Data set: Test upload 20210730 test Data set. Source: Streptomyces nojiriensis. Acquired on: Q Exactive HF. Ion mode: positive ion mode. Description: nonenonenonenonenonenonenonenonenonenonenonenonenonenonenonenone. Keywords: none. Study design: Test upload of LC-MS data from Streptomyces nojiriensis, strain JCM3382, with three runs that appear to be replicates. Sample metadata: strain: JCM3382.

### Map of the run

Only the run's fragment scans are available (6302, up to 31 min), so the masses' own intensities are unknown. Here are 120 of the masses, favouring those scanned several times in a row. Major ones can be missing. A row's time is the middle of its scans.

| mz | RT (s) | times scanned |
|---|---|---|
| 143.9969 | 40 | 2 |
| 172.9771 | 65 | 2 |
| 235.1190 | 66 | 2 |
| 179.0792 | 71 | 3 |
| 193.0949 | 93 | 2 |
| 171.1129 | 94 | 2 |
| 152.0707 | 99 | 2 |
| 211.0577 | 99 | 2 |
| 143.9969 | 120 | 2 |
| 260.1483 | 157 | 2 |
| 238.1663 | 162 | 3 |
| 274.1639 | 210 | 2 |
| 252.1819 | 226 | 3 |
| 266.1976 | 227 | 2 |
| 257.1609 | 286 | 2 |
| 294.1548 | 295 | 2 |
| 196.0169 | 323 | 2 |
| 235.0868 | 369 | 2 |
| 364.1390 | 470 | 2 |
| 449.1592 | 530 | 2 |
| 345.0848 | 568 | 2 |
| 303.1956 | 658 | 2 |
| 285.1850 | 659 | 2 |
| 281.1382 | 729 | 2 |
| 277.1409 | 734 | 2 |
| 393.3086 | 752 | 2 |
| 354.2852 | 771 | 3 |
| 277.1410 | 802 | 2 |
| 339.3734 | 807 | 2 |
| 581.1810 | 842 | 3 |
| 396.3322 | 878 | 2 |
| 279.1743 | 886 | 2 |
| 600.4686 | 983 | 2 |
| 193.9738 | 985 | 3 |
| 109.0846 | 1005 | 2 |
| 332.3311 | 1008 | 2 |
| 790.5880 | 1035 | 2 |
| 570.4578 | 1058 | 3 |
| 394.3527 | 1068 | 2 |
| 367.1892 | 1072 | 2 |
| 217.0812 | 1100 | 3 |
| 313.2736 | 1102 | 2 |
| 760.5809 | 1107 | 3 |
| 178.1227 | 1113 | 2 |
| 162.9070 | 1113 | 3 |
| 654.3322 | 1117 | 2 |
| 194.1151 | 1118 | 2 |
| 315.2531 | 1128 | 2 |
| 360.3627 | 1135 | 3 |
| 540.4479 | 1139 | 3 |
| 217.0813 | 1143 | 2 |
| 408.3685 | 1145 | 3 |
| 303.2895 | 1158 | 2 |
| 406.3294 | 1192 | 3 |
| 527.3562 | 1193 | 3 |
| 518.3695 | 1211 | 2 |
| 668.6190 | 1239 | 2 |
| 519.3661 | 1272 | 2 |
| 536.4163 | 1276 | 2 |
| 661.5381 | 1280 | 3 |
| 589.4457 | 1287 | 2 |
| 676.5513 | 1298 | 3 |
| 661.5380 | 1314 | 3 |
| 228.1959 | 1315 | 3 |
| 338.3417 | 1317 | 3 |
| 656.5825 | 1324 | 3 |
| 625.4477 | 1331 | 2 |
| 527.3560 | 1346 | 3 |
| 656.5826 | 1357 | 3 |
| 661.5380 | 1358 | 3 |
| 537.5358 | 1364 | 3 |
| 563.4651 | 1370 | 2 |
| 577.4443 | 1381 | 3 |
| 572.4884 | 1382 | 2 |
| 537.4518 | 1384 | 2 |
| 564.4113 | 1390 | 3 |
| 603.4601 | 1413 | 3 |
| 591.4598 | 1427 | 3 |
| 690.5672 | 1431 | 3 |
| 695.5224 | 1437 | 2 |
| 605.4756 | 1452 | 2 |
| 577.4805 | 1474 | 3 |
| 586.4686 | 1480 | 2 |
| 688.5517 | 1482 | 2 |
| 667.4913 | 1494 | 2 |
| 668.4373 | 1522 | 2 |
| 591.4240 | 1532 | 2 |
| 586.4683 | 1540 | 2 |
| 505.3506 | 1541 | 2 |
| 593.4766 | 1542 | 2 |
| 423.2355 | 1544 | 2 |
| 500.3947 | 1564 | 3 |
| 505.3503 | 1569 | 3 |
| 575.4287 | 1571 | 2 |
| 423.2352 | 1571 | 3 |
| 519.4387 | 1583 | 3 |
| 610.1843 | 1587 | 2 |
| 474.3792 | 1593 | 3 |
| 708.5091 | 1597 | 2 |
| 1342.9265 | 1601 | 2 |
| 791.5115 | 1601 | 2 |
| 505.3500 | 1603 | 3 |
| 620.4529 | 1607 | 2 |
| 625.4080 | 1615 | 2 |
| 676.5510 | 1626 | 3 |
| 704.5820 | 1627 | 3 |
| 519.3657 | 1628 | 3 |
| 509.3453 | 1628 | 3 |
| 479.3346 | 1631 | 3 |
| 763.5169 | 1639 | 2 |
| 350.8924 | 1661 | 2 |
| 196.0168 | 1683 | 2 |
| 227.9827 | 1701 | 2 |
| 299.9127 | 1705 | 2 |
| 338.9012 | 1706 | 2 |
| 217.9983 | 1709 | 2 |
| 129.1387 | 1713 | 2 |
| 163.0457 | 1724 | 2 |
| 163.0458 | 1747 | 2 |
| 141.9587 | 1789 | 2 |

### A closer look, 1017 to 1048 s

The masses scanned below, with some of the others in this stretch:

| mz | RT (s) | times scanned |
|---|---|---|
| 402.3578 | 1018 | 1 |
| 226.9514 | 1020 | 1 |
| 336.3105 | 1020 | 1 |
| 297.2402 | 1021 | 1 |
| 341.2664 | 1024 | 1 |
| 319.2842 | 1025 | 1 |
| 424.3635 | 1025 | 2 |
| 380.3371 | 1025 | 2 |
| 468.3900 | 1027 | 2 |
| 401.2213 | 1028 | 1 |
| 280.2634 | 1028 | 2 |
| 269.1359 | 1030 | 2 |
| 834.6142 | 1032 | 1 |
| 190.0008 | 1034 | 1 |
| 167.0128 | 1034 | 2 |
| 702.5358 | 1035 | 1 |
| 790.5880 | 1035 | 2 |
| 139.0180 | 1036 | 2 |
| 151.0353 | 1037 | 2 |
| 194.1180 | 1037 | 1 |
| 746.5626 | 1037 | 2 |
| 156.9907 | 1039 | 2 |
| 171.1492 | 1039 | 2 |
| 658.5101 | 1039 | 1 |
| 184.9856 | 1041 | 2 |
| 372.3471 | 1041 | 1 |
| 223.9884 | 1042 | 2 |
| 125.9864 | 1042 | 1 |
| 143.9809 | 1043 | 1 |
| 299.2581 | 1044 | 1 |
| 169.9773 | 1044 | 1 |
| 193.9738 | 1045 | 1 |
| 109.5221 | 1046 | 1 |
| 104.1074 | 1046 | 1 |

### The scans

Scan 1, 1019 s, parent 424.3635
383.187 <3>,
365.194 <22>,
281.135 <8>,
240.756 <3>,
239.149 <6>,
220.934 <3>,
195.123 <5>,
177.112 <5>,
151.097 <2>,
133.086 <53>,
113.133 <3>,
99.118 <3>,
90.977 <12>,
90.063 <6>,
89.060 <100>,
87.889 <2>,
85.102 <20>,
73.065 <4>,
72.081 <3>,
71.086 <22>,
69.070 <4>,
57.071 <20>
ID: [M+NH4]+ of C22H46O6; a weak lead is Laureth-5, CCCCCCCCCCCCOCCOCCOCCOCCOCCO or something close to it. Class: Organooxygen compounds.
Peak formulas, by exact mass:
- 57.071 C4H9+
- 69.070 C5H9+
- 71.086 C5H11+
- 85.102 C6H13+
- 195.123 C8H19O5+
- 239.149 C10H23O6+

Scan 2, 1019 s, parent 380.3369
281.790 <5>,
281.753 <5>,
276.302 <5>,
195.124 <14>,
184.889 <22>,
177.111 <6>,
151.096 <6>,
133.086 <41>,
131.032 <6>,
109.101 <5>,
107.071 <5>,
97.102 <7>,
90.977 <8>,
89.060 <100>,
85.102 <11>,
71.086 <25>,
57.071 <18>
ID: Likely 3,6,9,12-Tetraoxatetracosan-1-ol, CCCCCCCCCCCCOCCOCCOCCOCCO or a close isomer (C20H42O5, [M+NH4]+). Class: Organooxygen compounds.
Peak formulas, by exact mass:
- 57.071 C4H9+
- 71.086 C5H11+
- 85.102 C6H13+
- 97.102 C7H13+
- 107.071 C4H11O3+
- 109.101 C8H13+
- 151.096 C6H15O4+
- 195.124 C8H19O5+

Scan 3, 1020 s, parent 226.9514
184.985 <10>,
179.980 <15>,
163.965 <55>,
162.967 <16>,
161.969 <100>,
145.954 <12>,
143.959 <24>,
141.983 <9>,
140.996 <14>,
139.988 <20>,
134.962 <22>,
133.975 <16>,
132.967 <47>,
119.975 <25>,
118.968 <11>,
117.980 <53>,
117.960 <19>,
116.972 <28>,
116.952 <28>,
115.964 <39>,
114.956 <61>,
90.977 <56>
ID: Reads as salt cluster ion.

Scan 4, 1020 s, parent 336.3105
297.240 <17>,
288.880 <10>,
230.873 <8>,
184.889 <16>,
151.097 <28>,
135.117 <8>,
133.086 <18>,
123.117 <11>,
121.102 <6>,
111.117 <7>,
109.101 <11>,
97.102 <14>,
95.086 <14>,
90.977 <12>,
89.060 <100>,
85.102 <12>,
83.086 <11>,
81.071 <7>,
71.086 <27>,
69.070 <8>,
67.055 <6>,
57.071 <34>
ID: Likely Triethylene Glycol Monododecyl Ether, CCCCCCCCCCCCOCCOCCOCCO or a close isomer (C18H38O4, [M+NH4]+). Class: Organooxygen compounds.
Peak formulas, by exact mass:
- 57.071 C4H9+
- 67.055 C5H7+
- 69.070 C5H9+
- 71.086 C5H11+
- 81.071 C6H9+
- 83.086 C6H11+
- 85.102 C6H13+
- 95.086 C7H11+
- 97.102 C7H13+
- 109.101 C8H13+
- 111.117 C8H15+
- 121.102 C9H13+
- 123.117 C9H15+
- 135.117 C10H15+
- 151.097 C6H15O4+

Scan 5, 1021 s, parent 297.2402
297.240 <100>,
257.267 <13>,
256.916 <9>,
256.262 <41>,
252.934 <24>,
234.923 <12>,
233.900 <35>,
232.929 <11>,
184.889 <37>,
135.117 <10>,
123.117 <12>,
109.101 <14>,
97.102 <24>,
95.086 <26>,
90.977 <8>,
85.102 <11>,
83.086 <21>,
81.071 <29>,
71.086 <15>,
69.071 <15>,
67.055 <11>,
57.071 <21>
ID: By mass alone: 97.102 C7H13+, 95.086 C7H11+, 85.102 C6H13+, 83.086 C6H11+.

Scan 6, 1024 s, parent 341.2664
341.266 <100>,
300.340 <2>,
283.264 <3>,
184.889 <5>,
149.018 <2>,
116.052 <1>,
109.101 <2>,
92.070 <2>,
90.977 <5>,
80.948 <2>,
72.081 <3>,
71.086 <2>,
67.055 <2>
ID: Appears at about the same time as scan 4, and together they fit one molecule, C18H38O4, as [M+NH4]+ there and [M+Na]+ here. So this ion is probably C18H38NaO4+.

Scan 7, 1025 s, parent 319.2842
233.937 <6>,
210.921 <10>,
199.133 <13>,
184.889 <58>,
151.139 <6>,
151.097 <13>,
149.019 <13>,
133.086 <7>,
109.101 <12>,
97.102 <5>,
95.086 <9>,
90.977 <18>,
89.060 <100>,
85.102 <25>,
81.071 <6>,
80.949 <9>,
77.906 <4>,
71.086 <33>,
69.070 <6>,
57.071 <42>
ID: Appears at about the same time as scan 4, and together they fit one molecule, C18H38O4, as [M+NH4]+ there and [M+H]+ here. Likely Triethylene Glycol Monododecyl Ether, CCCCCCCCCCCCOCCOCCOCCO or a close isomer (C18H38O4, [M+H]+). Class: Organooxygen compounds.
Peak formulas, by exact mass:
- 57.071 C4H9+
- 69.070 C5H9+
- 71.086 C5H11+
- 81.071 C6H9+
- 85.102 C6H13+
- 95.086 C7H11+
- 97.102 C7H13+
- 109.101 C8H13+
- 151.097 C6H15O4+

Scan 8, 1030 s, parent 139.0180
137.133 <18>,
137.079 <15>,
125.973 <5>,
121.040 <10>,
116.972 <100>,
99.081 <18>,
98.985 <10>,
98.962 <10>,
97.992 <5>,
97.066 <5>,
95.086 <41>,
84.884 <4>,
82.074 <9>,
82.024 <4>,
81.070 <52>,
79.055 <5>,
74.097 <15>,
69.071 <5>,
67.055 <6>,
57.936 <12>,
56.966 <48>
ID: No annotation.

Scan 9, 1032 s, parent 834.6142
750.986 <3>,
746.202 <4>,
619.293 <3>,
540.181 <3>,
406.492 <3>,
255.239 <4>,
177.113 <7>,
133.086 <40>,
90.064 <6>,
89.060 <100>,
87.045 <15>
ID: [M+NH4]+ of C41H84O15; a weak lead is CCCCCCCCCCCCCOCCOCCOCCOCCOCCOCCOCCOCCOCCOCCOCCOCCOCCOCCO or something close to it.
Peak formulas, by exact mass:
- 87.045 C4H7O2+
- 89.060 C4H9O2+
- 133.086 C6H13O3+
- 177.113 C8H17O4+

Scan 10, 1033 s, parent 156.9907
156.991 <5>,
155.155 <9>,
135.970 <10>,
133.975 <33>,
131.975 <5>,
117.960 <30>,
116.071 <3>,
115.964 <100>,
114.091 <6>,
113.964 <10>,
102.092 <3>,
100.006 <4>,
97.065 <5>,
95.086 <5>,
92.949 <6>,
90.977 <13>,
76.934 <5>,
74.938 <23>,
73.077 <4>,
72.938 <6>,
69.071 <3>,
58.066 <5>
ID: Reads as inorganic or metal-containing ion.

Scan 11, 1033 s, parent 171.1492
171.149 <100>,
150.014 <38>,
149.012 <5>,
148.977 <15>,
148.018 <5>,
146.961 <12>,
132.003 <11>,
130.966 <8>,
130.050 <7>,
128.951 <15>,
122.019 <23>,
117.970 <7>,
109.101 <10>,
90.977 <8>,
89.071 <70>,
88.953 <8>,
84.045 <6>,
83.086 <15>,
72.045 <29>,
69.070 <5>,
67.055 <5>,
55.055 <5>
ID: [M+H]+ of C9H18N2O; a weak lead is 3-Cyclohexyl-1,1-dimethylurea, CN(C)C(=O)NC1CCCCC1 or something close to it.

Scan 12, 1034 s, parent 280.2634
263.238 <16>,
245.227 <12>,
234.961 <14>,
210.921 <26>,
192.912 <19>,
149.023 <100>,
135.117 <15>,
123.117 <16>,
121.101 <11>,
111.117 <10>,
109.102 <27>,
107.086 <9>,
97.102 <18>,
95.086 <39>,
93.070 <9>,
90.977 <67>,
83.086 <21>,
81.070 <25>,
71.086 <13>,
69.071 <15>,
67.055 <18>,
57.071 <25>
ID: Composition C18H34NO+; not identified further.
Peak formulas, by exact mass:
- 57.071 C4H9+
- 67.055 C5H7+
- 69.071 C5H9+
- 71.086 C5H11+
- 81.070 C6H9+
- 83.086 C6H11+
- 93.070 C7H9+
- 95.086 C7H11+
- 97.102 C7H13+
- 107.086 C8H11+
- 109.102 C8H13+
- 111.117 C8H15+
- 121.101 C9H13+
- 123.117 C9H15+
- 135.117 C10H15+
- 245.227 C18H29+ (loss of H2O + NH3)
- 263.238 C18H31O+ (loss of NH3)

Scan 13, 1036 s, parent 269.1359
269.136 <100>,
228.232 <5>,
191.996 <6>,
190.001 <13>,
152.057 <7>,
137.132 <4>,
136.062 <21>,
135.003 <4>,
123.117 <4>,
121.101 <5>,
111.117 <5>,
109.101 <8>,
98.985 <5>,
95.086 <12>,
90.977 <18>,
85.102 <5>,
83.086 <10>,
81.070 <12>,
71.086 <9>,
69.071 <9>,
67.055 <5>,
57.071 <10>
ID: Best ion formula, uncertain: C12H22NaO5+. This spectrum alone may not be enough to confirm it.
Peak formulas, by exact mass:
- 57.071 C4H9+
- 67.055 C5H7+
- 69.071 C5H9+
- 71.086 C5H11+
- 81.070 C6H9+
- 83.086 C6H11+
- 85.102 C6H13+
- 95.086 C7H11+
- 109.101 C8H13+
- 111.117 C8H15+
- 121.101 C9H13+
- 123.117 C9H15+
- 137.132 C10H17+
- 269.136 C12H22NaO5+ (precursor)

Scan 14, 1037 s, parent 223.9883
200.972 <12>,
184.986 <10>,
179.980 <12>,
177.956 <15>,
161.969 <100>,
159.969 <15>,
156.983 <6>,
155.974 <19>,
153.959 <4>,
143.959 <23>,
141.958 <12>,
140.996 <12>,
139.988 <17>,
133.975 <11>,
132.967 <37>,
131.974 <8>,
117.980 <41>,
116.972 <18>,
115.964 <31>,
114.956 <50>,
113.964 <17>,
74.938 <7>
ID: Reads as inorganic or metal-containing ion.

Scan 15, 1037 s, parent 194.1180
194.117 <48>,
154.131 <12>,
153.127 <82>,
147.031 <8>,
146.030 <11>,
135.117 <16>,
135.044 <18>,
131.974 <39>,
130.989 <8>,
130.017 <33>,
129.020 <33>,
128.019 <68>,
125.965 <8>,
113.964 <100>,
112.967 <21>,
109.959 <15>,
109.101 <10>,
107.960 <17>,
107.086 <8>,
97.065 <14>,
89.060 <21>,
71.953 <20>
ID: Best ion formula, uncertain: C11H16NO2+. This spectrum alone may not be enough to confirm it. Much of the strong signal is not assigned to this ion.

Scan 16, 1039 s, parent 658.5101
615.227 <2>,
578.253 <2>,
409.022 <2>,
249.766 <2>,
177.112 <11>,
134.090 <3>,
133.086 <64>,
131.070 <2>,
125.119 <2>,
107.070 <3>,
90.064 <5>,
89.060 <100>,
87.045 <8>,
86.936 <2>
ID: Likely formula C33H68O11 ([M+NH4]+, ion C33H72NO11+). Class: Organooxygen compounds.
Chance of each structure for C33H68O11 [M+NH4]+:
- C13-Alcohol-10-ethoxylate, CCCCCCCCCCCCCOCCOCCOCCOCCOCCOCCOCCOCCOCCOCCO (23%)
- CCCCCCCCCCCC(C)OCCOCCOCCOCCOCCOCCOCCOCCOCCOCCO (20%)
- CC(C)CCCCCCCCCCOCCOCCOCCOCCOCCOCCOCCOCCOCCOCCO (5%)
- other (52%)
Peak formulas, by exact mass:
- 87.045 C4H7O2+
- 89.060 C4H9O2+
- 133.086 C6H13O3+
- 177.112 C8H17O4+

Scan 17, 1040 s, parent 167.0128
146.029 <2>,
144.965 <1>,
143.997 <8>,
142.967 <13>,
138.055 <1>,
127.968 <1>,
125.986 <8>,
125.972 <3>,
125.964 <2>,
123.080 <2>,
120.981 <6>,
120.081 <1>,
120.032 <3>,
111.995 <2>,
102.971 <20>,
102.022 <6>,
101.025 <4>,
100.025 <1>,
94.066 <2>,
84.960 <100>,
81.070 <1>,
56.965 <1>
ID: Reads as inorganic or metal-containing ion.

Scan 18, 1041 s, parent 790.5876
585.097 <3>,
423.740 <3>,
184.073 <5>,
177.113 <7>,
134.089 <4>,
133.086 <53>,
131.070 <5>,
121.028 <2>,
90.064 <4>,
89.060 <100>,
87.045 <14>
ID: Best ion formula, uncertain: C39H84NO14+.
Chance of each structure for C39H80O14 [M+NH4]+:
- CCCCCCCCCCCCCOCCOCCOCCOCCOCCOCCOCCOCCOCCOCCOCCOCCOCCO (47%)
- other (53%)
Peak formulas, by exact mass:
- 87.045 C4H7O2+
- 89.060 C4H9O2+
- 131.070 C6H11O3+
- 133.086 C6H13O3+
- 177.113 C8H17O4+

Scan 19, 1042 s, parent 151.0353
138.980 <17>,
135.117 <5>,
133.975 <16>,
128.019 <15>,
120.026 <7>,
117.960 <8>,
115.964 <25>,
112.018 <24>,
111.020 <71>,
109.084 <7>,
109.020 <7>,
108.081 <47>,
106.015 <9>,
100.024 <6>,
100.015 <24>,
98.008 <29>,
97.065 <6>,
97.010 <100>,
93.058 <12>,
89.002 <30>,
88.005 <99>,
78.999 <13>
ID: Unassigned.

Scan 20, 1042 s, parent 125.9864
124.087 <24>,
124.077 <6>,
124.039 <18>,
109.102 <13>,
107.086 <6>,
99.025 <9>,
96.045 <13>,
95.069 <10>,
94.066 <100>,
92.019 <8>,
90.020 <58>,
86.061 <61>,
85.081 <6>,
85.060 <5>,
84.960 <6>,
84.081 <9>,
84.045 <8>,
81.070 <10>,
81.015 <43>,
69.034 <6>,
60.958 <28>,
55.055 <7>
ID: No annotation.

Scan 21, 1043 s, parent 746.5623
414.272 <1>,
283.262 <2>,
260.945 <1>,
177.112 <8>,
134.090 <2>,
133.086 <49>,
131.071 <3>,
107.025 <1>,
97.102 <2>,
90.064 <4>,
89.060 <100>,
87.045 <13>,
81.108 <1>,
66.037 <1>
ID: Likely formula C37H76O13 ([M+NH4]+, ion C37H80NO13+). Class: Organooxygen compounds.
Chance of each structure for C37H76O13 [M+NH4]+:
- CCCCCCCCCCCCCOCCOCCOCCOCCOCCOCCOCCOCCOCCOCCOCCOCCO (46%)
- CC(C)CCCCCCCCCCOCCOCCOCCOCCOCCOCCOCCOCCOCCOCCOCCOCCO (4%)
- other (50%)
Peak formulas, by exact mass:
- 87.045 C4H7O2+
- 89.060 C4H9O2+
- 133.086 C6H13O3+
- 177.112 C8H17O4+

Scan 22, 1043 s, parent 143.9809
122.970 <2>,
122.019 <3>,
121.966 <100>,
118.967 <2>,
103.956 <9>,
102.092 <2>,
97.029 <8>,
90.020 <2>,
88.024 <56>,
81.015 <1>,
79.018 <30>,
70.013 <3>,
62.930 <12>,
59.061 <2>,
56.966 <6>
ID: No annotation.

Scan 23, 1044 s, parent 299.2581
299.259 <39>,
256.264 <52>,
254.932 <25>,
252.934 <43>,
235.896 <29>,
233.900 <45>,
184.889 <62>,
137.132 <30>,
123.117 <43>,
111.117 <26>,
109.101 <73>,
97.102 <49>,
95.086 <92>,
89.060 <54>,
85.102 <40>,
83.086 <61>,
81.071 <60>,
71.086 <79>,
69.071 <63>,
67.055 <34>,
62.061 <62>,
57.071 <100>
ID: Likely the lipid MG 15:0 (C18H36O4, [M+H-H2O]+).
Peak formulas, by exact mass:
- 57.071 C4H9+
- 67.055 C5H7+
- 69.071 C5H9+
- 71.086 C5H11+
- 81.071 C6H9+
- 83.086 C6H11+
- 85.102 C6H13+
- 95.086 C7H11+
- 97.102 C7H13+
- 109.101 C8H13+
- 111.117 C8H15+
- 123.117 C9H15+
- 137.132 C10H17+
- 299.259 C18H35O3+ (precursor)

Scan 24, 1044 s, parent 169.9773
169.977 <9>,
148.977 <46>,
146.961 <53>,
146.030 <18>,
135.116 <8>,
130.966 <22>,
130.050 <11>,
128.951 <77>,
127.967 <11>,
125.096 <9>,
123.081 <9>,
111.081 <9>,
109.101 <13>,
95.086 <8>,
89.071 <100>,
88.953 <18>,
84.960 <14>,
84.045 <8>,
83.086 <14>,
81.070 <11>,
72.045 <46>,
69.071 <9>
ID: Losses from the precursor: C2H2O to 127.967.

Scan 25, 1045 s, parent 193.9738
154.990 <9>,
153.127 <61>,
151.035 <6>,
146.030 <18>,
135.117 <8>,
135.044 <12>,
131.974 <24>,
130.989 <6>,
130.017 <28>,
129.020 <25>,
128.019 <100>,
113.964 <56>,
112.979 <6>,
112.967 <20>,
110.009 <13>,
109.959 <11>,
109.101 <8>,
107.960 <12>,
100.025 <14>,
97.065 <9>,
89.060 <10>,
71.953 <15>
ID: Unassigned.

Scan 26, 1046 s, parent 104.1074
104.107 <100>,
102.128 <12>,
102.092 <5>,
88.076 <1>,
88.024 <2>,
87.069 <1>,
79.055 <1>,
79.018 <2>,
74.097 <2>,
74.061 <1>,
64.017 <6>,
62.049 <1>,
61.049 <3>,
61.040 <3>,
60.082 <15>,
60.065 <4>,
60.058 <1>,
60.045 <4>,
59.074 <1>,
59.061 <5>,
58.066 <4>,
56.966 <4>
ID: Best ion formula, uncertain: C5H14NO+. This spectrum alone may not be enough to confirm it.

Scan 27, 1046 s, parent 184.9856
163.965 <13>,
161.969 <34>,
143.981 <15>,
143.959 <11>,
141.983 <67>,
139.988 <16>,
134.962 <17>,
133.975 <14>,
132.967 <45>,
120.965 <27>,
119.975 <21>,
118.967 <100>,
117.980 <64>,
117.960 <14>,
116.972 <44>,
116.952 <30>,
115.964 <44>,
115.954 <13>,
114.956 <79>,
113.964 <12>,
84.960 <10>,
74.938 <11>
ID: Reads as inorganic or metal-containing ion.

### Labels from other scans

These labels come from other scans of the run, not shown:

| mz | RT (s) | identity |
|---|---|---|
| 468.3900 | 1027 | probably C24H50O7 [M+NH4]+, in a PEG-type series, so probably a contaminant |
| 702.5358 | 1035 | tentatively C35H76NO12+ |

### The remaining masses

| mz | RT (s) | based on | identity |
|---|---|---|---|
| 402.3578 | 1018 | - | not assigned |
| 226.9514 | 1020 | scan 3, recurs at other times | probably a salt cluster ion (perhaps background, or a peak's tail) |
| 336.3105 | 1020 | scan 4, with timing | probably [M+NH4]+ of the molecule that gives 319.2842 (likely Triethylene Glycol Monododecyl Ether or an isomer), usually a lab contaminant |
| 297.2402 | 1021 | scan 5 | not assigned |
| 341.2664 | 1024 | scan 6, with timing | probably [M+Na]+ of the molecule that gives 319.2842 (likely Triethylene Glycol Monododecyl Ether or an isomer), usually a lab contaminant |
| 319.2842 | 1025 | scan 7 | likely Triethylene Glycol Monododecyl Ether or an isomer, C18H38O4 [M+H]+, usually a lab contaminant |
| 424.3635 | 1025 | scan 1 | tentatively Laureth-5 or an isomer, C22H46O6 [M+NH4]+, usually a lab contaminant |
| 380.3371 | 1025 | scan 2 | likely 3,6,9,12-Tetraoxatetracosan-1-ol or an isomer, C20H42O5 [M+NH4]+, usually a lab contaminant |
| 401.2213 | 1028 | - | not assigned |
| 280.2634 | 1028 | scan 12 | C18H34NO+ |
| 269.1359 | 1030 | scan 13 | tentatively C12H22NaO5+ |
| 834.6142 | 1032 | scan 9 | tentatively CCCCCCCCCCCCCOCCOCCOCCOCCOCCOCCOCCOCCOCCOCCOCCOCCOCCOCCO or an isomer, C41H84O15 [M+NH4]+, usually a lab contaminant |
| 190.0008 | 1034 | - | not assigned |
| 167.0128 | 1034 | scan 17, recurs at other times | probably an inorganic or metal-containing ion (perhaps background, or a peak's tail) |
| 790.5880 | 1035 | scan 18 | tentatively C39H84NO14+ |
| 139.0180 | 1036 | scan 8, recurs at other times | not assigned (perhaps background, or a peak's tail) |
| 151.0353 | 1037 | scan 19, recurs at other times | not assigned (perhaps background, or a peak's tail) |
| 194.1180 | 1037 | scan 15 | tentatively C11H16NO2+ (the spectrum may be mixed) |
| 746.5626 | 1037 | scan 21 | probably C37H76O13 [M+NH4]+ |
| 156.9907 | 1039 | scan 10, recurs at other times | probably an inorganic or metal-containing ion (perhaps background, or a peak's tail) |
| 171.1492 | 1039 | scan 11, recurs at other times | tentatively 3-Cyclohexyl-1,1-dimethylurea or an isomer, C9H18N2O [M+H]+ (perhaps background, or a peak's tail) |
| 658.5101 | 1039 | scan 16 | probably C33H68O11 [M+NH4]+ |
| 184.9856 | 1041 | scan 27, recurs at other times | probably an inorganic or metal-containing ion (perhaps background, or a peak's tail) |
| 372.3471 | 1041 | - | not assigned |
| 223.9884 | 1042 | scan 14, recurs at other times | probably an inorganic or metal-containing ion (perhaps background, or a peak's tail) |
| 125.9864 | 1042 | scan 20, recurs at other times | not assigned (perhaps background, or a peak's tail) |
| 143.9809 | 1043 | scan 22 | not assigned |
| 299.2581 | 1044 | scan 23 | likely MG 15:0, C18H36O4 [M+H-H2O]+ |
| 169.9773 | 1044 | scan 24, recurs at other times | not assigned (perhaps background, or a peak's tail) |
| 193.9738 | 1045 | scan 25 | not assigned |
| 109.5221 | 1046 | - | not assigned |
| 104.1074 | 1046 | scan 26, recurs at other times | tentatively C5H14NO+ (perhaps background, or a peak's tail) |

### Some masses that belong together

- At 1025 s, 3 masses probably come from one molecule, likely Triethylene Glycol Monododecyl Ether or an isomer (C18H38O4), usually a lab contaminant: 319.2842 [M+H]+, 341.2664 [M+Na]+ and 336.3105 [M+NH4]+.